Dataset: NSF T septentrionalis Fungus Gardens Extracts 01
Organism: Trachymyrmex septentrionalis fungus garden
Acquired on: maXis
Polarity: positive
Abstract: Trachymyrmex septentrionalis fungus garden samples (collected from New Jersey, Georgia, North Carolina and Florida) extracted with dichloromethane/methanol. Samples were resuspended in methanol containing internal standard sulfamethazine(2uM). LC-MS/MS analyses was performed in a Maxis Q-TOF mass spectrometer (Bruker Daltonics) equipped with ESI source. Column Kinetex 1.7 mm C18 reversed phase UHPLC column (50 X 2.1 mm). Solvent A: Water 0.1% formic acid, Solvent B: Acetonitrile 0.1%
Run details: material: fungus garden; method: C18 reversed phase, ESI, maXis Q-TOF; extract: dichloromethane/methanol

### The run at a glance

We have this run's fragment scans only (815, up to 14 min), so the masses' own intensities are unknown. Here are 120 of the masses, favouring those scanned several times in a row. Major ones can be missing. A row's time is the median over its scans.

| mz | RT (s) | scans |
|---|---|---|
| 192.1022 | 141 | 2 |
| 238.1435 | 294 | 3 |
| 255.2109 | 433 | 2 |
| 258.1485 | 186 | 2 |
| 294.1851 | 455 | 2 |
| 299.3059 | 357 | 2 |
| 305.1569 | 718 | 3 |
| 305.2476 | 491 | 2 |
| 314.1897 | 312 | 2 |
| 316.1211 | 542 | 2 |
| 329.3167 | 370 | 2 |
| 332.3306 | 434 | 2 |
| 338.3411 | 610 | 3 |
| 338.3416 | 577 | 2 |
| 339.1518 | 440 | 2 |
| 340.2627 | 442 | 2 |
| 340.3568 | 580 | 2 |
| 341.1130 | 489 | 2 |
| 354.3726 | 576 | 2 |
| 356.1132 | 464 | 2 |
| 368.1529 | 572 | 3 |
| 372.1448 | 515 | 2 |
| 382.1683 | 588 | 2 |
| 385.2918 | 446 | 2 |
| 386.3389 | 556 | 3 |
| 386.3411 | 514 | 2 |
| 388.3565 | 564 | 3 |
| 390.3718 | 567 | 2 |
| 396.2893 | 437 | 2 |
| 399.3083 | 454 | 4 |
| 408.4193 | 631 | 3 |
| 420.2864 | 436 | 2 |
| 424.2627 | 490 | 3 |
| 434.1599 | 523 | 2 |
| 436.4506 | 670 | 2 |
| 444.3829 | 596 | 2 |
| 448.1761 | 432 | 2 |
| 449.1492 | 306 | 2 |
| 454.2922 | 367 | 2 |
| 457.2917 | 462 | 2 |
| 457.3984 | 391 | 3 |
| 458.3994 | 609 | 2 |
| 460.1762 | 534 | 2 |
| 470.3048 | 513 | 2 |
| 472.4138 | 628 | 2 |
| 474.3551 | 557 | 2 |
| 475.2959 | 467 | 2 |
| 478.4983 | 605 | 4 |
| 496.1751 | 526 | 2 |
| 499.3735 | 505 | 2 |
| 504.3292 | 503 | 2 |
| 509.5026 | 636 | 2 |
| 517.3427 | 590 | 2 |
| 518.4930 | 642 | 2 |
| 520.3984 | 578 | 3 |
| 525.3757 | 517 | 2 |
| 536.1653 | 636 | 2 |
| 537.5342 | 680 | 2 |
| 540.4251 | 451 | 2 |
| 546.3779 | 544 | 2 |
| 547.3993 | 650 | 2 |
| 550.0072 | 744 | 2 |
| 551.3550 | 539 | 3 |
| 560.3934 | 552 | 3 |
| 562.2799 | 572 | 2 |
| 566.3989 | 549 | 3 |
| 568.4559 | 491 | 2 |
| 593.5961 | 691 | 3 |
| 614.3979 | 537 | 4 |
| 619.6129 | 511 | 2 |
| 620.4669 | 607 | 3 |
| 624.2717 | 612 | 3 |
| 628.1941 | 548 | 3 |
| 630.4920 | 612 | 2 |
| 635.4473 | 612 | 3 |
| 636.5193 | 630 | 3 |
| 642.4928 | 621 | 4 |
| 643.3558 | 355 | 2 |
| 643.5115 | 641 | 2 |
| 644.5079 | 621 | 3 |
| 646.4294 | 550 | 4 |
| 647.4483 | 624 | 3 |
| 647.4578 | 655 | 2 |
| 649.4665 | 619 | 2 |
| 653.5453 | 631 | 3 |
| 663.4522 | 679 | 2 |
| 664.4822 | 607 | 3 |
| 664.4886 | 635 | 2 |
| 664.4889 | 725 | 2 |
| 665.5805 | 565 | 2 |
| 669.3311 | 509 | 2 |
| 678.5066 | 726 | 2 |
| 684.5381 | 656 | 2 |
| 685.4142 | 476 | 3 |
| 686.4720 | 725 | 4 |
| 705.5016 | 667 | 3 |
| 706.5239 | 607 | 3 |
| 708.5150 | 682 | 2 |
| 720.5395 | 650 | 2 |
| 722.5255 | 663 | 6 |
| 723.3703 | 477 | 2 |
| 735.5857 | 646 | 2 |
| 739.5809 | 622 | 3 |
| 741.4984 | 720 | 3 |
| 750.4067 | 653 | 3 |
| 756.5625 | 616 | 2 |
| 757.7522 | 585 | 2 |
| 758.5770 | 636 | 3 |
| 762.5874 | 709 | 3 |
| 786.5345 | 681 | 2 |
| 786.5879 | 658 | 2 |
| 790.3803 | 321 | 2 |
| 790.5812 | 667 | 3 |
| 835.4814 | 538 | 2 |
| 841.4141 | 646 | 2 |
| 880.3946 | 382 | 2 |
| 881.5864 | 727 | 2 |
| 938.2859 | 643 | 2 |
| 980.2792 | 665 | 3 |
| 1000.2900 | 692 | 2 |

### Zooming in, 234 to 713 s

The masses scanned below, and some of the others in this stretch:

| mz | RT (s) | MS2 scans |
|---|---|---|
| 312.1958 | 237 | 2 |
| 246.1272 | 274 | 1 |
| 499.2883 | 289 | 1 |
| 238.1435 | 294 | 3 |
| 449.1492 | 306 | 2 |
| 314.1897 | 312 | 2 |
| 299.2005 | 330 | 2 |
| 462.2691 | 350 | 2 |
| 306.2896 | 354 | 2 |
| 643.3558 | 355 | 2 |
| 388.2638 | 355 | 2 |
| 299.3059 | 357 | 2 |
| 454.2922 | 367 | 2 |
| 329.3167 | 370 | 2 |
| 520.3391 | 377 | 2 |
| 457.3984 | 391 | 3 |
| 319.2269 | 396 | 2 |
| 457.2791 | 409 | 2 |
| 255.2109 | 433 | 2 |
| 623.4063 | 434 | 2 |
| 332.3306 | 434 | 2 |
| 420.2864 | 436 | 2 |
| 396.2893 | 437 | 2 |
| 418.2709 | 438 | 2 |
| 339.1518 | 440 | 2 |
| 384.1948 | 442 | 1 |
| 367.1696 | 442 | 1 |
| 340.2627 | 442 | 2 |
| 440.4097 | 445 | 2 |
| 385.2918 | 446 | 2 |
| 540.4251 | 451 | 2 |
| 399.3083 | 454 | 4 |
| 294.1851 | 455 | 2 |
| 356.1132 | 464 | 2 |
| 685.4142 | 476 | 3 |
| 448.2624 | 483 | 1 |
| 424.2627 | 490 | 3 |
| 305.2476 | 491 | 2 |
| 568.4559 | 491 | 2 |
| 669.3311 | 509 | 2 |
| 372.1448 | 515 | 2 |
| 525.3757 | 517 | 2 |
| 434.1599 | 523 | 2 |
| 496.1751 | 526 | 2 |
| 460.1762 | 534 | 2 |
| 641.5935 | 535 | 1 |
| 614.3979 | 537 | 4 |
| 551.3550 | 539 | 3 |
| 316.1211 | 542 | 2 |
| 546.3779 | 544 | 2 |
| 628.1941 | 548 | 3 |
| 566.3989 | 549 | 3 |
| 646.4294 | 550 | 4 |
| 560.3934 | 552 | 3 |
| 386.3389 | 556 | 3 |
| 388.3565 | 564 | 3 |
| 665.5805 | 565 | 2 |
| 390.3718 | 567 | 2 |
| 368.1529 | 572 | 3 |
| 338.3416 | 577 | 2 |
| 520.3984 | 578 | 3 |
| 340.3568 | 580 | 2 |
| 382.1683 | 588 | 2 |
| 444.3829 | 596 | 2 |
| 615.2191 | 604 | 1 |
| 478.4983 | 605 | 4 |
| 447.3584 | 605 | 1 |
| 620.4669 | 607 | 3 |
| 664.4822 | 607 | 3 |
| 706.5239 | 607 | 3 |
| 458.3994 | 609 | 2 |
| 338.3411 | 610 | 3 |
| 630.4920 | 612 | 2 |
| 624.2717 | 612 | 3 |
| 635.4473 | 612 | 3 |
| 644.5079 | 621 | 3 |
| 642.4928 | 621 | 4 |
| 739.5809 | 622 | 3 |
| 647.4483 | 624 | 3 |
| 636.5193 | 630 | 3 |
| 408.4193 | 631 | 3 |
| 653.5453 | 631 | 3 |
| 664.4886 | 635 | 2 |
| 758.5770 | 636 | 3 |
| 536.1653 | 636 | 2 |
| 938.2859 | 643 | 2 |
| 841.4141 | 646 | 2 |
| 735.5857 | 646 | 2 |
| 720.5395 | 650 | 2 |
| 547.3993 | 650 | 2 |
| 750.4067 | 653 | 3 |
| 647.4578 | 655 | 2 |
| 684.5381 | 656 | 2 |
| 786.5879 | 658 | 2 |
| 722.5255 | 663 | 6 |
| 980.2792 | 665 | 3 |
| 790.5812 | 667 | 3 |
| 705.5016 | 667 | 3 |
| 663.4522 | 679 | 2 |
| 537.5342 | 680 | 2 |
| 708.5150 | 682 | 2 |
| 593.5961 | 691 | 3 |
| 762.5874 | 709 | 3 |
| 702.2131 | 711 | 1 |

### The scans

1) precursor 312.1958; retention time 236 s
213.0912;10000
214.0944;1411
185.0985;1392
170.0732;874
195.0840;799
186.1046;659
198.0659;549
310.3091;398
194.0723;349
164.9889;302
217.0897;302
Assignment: Tentative composition C20H26NO2+. This scan alone may not settle the call.
Peak formulas, by exact mass: 213.0912 C14H13O2+ (C6H13N lost)

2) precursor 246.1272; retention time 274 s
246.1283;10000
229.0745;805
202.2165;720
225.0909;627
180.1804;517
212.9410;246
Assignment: Tentative composition C18H16N+. This scan alone may not settle the call.

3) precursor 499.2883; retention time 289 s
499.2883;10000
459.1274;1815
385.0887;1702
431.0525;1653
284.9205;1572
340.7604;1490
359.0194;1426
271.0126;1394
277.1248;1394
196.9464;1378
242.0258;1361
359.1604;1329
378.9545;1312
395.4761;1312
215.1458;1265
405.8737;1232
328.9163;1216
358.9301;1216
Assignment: Tentative composition C24H44NaO9+. This ion alone may not settle the call. Some main peaks are unassigned, so the spectrum may be mixed.

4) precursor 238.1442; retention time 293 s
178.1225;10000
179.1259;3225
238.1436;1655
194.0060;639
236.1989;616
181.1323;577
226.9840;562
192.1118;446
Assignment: C13H20NO3+; most likely C13H19NO3 as [M+H]+. No structure assigned. This scan alone may not settle the call.
Peak formulas, by exact mass: 238.1436 precursor; 178.1225 C11H16NO+ (C2H4O2 lost)

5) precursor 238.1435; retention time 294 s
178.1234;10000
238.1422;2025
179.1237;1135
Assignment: C13H20NO3+; most likely C13H19NO3 as [M+H]+. No structure assigned. This scan alone may not settle the call.
Peak formulas, by exact mass: 238.1422 precursor; 178.1234 C11H16NO+ (C2H4O2 lost)

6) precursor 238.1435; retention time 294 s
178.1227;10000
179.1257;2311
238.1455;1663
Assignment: Tentative composition C13H20NO3+.
Peak formulas, by exact mass: 238.1455 precursor; 178.1227 C11H16NO+ (C2H4O2 lost)

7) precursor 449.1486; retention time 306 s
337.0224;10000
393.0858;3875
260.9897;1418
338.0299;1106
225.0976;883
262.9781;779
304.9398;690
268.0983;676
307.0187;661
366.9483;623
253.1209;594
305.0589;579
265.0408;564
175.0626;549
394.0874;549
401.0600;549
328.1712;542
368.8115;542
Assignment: Neutral losses: C4H8 to 393.0858. Ranked ion formulas (unconfirmed): C20H25N4O6S+, score 0.13.

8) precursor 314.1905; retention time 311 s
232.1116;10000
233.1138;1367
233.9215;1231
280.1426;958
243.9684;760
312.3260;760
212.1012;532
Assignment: Ranked ion formulas (unconfirmed): C23H24N+, score 0.26.

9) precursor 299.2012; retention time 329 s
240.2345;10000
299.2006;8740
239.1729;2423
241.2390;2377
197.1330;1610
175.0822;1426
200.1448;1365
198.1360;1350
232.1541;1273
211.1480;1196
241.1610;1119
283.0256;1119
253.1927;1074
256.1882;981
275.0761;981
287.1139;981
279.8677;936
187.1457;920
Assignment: Composition C20H27O2+; not identified further. This scan alone may not settle the call. Some main peaks are unassigned, so the spectrum may be mixed.

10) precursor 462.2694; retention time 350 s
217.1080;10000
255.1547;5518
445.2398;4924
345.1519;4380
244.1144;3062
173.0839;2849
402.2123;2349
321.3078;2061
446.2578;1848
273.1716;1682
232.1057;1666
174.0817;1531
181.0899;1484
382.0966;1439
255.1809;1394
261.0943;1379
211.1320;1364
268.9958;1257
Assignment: Composition C22H40NO9+; not identified further. This scan alone may not settle the call.

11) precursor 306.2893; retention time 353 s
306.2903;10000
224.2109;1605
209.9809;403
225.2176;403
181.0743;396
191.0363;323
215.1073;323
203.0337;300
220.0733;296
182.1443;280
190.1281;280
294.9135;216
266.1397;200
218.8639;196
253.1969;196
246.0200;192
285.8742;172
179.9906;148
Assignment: Tentative composition C19H36N3+. This scan alone may not settle the call.

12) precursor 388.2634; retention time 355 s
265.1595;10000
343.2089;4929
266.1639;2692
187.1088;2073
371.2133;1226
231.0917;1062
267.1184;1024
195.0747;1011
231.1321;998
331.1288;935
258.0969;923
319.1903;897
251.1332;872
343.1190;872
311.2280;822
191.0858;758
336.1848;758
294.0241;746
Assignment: Tentative composition C27H34NO+. This scan alone may not settle the call.

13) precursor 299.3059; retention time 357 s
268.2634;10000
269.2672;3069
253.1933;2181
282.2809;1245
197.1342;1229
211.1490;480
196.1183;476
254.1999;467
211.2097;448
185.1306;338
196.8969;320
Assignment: C18H39N2O+; most likely C18H38N2O as [M+H]+. No structure assigned. This scan alone may not settle the call.
Peak formulas, by exact mass: 268.2634 C17H34NO+ (CH5N lost)

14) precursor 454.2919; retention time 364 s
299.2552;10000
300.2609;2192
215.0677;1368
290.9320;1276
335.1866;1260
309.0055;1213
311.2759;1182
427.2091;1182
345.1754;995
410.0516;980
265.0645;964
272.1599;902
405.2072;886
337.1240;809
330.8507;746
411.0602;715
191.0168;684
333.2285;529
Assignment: Tentative composition C21H45NO7P+.

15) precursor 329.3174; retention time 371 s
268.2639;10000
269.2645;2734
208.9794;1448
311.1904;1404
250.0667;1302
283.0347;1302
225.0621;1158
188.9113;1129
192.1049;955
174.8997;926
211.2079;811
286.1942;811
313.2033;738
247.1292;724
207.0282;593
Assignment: Composition C19H41N2O2+; not identified further. This scan alone may not settle the call. Some main peaks are unassigned, so the spectrum may be mixed.

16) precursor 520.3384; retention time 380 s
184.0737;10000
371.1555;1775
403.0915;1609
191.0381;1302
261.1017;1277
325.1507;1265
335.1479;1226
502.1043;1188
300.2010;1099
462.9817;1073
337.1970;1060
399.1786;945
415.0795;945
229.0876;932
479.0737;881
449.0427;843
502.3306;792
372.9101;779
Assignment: A weak lead: LPC 18:2, C26H50NO7P, [M+H]+.

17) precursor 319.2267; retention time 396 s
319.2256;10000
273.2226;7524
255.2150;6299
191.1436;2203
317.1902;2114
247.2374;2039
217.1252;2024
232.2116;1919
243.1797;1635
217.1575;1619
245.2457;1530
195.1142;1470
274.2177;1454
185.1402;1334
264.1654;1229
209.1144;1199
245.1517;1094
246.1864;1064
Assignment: Composition C20H31O3+; not identified further. Some main peaks are unassigned, so the spectrum may be mixed.

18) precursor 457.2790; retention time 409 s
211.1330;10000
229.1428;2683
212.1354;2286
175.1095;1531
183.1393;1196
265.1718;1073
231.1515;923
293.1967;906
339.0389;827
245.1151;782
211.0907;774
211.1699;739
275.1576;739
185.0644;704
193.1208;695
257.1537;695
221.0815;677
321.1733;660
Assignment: Tentative composition C24H41O8+.
Peak formulas, by exact mass: 293.1967 C14H29O6+; 229.1428 C12H21O4+; 221.0815 C12H13O4+; 211.1699 C13H23O2+; 211.1330 C12H19O3+

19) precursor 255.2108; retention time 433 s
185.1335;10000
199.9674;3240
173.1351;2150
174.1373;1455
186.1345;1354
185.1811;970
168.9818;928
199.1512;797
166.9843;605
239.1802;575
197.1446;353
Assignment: Tentative composition C19H27+. Possibly formed in the source.

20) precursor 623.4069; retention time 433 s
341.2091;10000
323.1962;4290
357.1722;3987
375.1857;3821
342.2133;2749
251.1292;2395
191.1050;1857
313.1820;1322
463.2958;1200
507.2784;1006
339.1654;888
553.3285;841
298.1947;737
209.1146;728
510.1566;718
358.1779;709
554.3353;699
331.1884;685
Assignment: Composition C40H56NaO4+; not identified further. This scan alone may not settle the call.

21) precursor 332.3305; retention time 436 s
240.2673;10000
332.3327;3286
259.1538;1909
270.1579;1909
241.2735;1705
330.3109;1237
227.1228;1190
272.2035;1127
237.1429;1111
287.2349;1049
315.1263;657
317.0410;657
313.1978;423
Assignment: Composition C23H42N+; not identified further. This scan alone may not settle the call.

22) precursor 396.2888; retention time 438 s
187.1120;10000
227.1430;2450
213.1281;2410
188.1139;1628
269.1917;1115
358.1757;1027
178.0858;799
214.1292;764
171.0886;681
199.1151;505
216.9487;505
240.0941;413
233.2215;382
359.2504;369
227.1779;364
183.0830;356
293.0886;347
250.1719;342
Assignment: Tentative composition C26H38NO2+. This scan alone may not settle the call.
Peak formulas, by exact mass: 227.1430 C16H19O+; 213.1281 C15H17O+; 187.1120 C13H15O+; 178.0858 C10H12NO2+

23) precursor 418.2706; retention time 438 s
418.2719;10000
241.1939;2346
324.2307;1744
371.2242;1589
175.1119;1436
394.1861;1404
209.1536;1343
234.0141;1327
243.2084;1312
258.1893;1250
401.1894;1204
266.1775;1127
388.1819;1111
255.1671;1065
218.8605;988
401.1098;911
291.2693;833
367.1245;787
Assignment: Tentative composition C26H37NNaO2+. This ion alone may not settle the call.

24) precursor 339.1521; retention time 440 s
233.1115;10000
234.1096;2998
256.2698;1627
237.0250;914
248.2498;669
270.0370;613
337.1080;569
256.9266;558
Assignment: Ranked ion formulas (unconfirmed): C20H23N2OS+, score 0.24; C14H24N2NaO6+, score 0.08.

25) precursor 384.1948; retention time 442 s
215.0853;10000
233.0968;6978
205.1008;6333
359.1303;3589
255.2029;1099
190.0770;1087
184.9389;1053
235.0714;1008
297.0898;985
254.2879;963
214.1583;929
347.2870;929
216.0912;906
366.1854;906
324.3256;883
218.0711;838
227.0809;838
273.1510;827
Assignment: Tentative composition C26H26NO2+.
Peak formulas, by exact mass: 366.1854 C26H24NO+ (H2O lost); 297.0898 C21H13O2+ (C5H13N lost); 233.0968 C17H13O+; 215.0853 C17H11+; 214.1583 C15H20N+; 205.1008 C16H13+; 190.0770 C15H10+•

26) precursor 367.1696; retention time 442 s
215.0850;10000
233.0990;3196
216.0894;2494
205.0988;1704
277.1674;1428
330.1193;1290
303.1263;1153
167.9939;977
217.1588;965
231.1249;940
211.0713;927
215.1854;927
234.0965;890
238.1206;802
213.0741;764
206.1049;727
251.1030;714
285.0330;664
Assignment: Tentative composition C26H23O2+. This ion alone may not settle the call. Some main peaks are unassigned, so the spectrum may be mixed.

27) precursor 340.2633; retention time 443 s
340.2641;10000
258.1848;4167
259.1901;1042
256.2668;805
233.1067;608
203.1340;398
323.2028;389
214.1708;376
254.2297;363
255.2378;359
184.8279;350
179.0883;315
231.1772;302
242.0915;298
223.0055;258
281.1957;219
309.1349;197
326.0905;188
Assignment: C23H34NO+; most likely C23H33NO as [M+H]+. No structure assigned. This scan alone may not settle the call.
Peak formulas, by exact mass: 340.2641 precursor; 258.1848 C17H24NO+ (C6H10 lost)

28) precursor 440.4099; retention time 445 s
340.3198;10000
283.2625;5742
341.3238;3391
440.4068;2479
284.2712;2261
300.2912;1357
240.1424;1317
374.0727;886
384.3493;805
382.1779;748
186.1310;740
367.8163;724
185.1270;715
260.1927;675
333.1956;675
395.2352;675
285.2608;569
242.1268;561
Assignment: Tentative composition C27H54NO3+. This scan alone may not settle the call.
Peak formulas, by exact mass: 440.4068 precursor; 340.3198 C21H42NO2+; 283.2625 C18H35O2+

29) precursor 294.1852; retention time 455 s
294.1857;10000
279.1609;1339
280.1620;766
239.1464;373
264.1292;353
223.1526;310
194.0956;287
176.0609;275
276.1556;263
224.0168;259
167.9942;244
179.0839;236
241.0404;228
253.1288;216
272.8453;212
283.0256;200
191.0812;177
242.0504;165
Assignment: Tentative composition C20H24NO+. This scan alone may not settle the call.

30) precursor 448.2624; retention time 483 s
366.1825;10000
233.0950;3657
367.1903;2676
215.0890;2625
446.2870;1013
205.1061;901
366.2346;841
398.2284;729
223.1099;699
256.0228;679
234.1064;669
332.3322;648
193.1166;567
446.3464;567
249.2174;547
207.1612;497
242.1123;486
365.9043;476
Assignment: Ranked ion formulas (unconfirmed): C24H38N3O3S+, score 0.11.

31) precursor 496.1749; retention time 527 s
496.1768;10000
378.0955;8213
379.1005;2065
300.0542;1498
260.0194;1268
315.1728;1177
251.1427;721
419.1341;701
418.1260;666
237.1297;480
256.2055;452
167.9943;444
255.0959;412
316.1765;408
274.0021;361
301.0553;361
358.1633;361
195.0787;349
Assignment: Ranked ion formulas (unconfirmed): C22H30N3O8S+, score 0.18.

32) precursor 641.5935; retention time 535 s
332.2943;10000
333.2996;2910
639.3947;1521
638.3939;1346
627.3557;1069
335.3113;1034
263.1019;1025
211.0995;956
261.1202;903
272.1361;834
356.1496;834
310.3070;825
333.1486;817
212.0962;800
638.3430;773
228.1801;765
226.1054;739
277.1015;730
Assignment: Tentative composition C40H78N2NaO2+. This scan alone may not settle the call.
Peak formulas, by exact mass: 332.2943 C22H38NO+

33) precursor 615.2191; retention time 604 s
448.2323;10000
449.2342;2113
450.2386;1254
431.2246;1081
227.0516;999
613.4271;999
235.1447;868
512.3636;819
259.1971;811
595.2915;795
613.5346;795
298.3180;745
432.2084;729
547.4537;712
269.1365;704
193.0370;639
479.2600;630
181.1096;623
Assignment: Ranked ion formulas (unconfirmed): C31H39N2O7S2+, score 0.09.

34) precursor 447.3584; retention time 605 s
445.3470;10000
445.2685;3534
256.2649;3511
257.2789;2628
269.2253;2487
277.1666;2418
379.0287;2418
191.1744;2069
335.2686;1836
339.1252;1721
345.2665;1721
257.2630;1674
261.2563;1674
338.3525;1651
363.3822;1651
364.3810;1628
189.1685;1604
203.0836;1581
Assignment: Composition C30H48NaO+; not identified further. This ion alone may not settle the call.

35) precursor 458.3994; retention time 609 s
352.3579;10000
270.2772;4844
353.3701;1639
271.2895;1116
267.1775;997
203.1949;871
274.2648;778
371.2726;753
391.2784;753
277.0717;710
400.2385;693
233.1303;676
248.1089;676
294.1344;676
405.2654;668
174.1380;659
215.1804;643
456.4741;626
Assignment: Tentative composition C30H52NO2+.
Peak formulas, by exact mass: 352.3579 C23H46NO+

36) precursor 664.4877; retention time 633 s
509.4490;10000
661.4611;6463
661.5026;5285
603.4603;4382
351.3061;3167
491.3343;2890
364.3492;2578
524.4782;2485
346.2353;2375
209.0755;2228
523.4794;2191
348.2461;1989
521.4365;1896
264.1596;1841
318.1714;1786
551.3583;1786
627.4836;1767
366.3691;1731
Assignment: Tentative composition C35H71NO8P+. This scan alone may not settle the call.

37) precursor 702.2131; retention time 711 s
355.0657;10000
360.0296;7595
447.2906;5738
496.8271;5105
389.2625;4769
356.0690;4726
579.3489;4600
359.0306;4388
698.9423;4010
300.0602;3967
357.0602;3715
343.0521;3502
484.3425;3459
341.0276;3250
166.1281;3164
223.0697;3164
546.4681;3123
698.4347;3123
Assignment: Ranked ion formulas (unconfirmed): C35H40BrF3N3O4+, score 0.83. If right, neutral C35H39BrF3N3O4, [M+H]+.

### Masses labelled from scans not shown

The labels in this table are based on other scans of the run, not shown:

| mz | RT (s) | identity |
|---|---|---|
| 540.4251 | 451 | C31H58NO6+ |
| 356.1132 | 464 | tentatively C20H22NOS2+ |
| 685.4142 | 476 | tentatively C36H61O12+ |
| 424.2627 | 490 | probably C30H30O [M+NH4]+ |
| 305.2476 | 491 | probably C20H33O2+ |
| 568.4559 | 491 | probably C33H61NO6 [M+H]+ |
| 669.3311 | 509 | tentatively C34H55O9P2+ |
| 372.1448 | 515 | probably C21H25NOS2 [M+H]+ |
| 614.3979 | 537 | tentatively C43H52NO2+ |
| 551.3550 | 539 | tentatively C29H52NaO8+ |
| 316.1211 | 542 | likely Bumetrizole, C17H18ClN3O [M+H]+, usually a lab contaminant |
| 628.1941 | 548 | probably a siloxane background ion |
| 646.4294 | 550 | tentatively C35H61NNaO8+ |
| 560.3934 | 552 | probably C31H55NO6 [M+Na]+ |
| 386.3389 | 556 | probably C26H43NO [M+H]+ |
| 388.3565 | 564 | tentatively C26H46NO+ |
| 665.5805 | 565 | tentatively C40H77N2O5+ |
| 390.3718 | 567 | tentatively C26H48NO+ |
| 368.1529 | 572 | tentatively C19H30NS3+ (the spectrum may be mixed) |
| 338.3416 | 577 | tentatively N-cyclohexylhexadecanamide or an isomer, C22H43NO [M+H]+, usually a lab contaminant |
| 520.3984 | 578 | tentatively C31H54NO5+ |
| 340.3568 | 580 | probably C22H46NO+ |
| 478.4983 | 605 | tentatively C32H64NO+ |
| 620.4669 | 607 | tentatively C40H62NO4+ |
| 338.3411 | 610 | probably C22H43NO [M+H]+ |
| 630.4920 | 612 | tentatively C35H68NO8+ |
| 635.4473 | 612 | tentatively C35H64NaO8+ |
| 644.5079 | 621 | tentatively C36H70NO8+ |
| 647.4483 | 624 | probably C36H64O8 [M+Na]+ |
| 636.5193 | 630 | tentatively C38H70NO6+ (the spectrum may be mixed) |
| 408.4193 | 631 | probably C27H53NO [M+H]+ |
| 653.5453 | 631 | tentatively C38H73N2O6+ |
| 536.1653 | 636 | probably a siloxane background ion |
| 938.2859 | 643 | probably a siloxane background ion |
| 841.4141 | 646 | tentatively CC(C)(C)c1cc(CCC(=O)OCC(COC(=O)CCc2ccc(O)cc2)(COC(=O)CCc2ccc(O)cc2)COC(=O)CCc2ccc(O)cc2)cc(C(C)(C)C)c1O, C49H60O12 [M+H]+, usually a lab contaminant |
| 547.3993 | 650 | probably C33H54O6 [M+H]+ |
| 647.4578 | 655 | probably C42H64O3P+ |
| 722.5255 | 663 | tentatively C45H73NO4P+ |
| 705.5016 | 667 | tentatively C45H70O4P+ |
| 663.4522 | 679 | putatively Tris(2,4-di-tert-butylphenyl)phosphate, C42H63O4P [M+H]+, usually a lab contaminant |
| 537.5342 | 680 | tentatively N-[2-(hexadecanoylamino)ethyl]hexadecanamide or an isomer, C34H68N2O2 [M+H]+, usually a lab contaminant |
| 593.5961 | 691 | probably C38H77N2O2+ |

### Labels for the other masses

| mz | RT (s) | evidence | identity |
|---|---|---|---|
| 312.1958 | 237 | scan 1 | tentatively C20H26NO2+ |
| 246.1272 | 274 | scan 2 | tentatively C18H16N+ |
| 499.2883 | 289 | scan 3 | tentatively C24H44NaO9+ (the spectrum may be mixed) |
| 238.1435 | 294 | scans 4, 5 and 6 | probably C13H19NO3 [M+H]+ |
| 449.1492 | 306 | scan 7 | unknown |
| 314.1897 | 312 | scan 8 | unknown |
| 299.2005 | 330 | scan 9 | probably C20H27O2+ (the spectrum may be mixed) |
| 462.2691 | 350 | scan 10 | probably C22H40NO9+ |
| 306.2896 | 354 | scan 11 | tentatively C19H36N3+ |
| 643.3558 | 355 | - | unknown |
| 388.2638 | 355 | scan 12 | tentatively C27H34NO+ |
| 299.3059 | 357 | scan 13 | probably C18H38N2O [M+H]+ |
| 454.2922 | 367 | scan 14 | tentatively C21H45NO7P+ |
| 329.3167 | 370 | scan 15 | probably C19H41N2O2+ (the spectrum may be mixed) |
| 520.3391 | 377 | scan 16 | tentatively LPC 18:2, C26H50NO7P [M+H]+ |
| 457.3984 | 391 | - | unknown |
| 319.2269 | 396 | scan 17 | probably C20H31O3+ (the spectrum may be mixed) |
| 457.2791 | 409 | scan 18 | tentatively C24H41O8+ |
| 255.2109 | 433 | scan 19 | tentatively C19H27+ |
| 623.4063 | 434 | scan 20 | probably C40H56NaO4+ |
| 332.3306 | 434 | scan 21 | probably C23H42N+ |
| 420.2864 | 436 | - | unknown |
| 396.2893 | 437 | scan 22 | tentatively C26H38NO2+ |
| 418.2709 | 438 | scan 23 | tentatively C26H37NNaO2+ |
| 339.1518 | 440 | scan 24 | unknown |
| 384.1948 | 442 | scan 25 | tentatively C26H26NO2+ |
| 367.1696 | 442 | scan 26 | tentatively C26H23O2+ (the spectrum may be mixed) |
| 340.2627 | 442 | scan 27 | probably C23H33NO [M+H]+ |
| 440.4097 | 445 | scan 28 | tentatively C27H54NO3+ |
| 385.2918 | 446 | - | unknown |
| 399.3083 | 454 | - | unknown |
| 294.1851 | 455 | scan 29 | tentatively C20H24NO+ |
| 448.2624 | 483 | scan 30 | unknown |
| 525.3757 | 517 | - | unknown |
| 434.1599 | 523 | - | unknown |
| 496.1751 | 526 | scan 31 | unknown |
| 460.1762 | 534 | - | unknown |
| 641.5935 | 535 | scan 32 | tentatively C40H78N2NaO2+ |
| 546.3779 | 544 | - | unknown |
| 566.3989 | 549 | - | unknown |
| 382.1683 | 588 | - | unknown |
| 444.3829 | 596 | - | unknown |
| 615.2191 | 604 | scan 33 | unknown |
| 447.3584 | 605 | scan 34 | probably C30H48NaO+ |
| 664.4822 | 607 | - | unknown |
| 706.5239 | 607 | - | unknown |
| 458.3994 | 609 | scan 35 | tentatively C30H52NO2+ |
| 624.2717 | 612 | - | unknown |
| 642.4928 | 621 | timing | probably [M+NH4]+ of the molecule that gives 647.4483 (C36H64O8) |
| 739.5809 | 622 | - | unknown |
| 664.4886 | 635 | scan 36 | tentatively C35H71NO8P+ |
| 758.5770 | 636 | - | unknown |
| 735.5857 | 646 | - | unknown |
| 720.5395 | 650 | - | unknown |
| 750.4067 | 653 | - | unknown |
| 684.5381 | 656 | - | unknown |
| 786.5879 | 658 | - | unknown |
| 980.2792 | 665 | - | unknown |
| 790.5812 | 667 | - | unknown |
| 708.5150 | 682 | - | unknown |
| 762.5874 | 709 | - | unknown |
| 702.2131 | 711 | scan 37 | unknown |

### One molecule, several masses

- At 624 s, 2 masses probably come from one molecule, C36H64O8: 647.4483 [M+Na]+ and 642.4928 [M+NH4]+.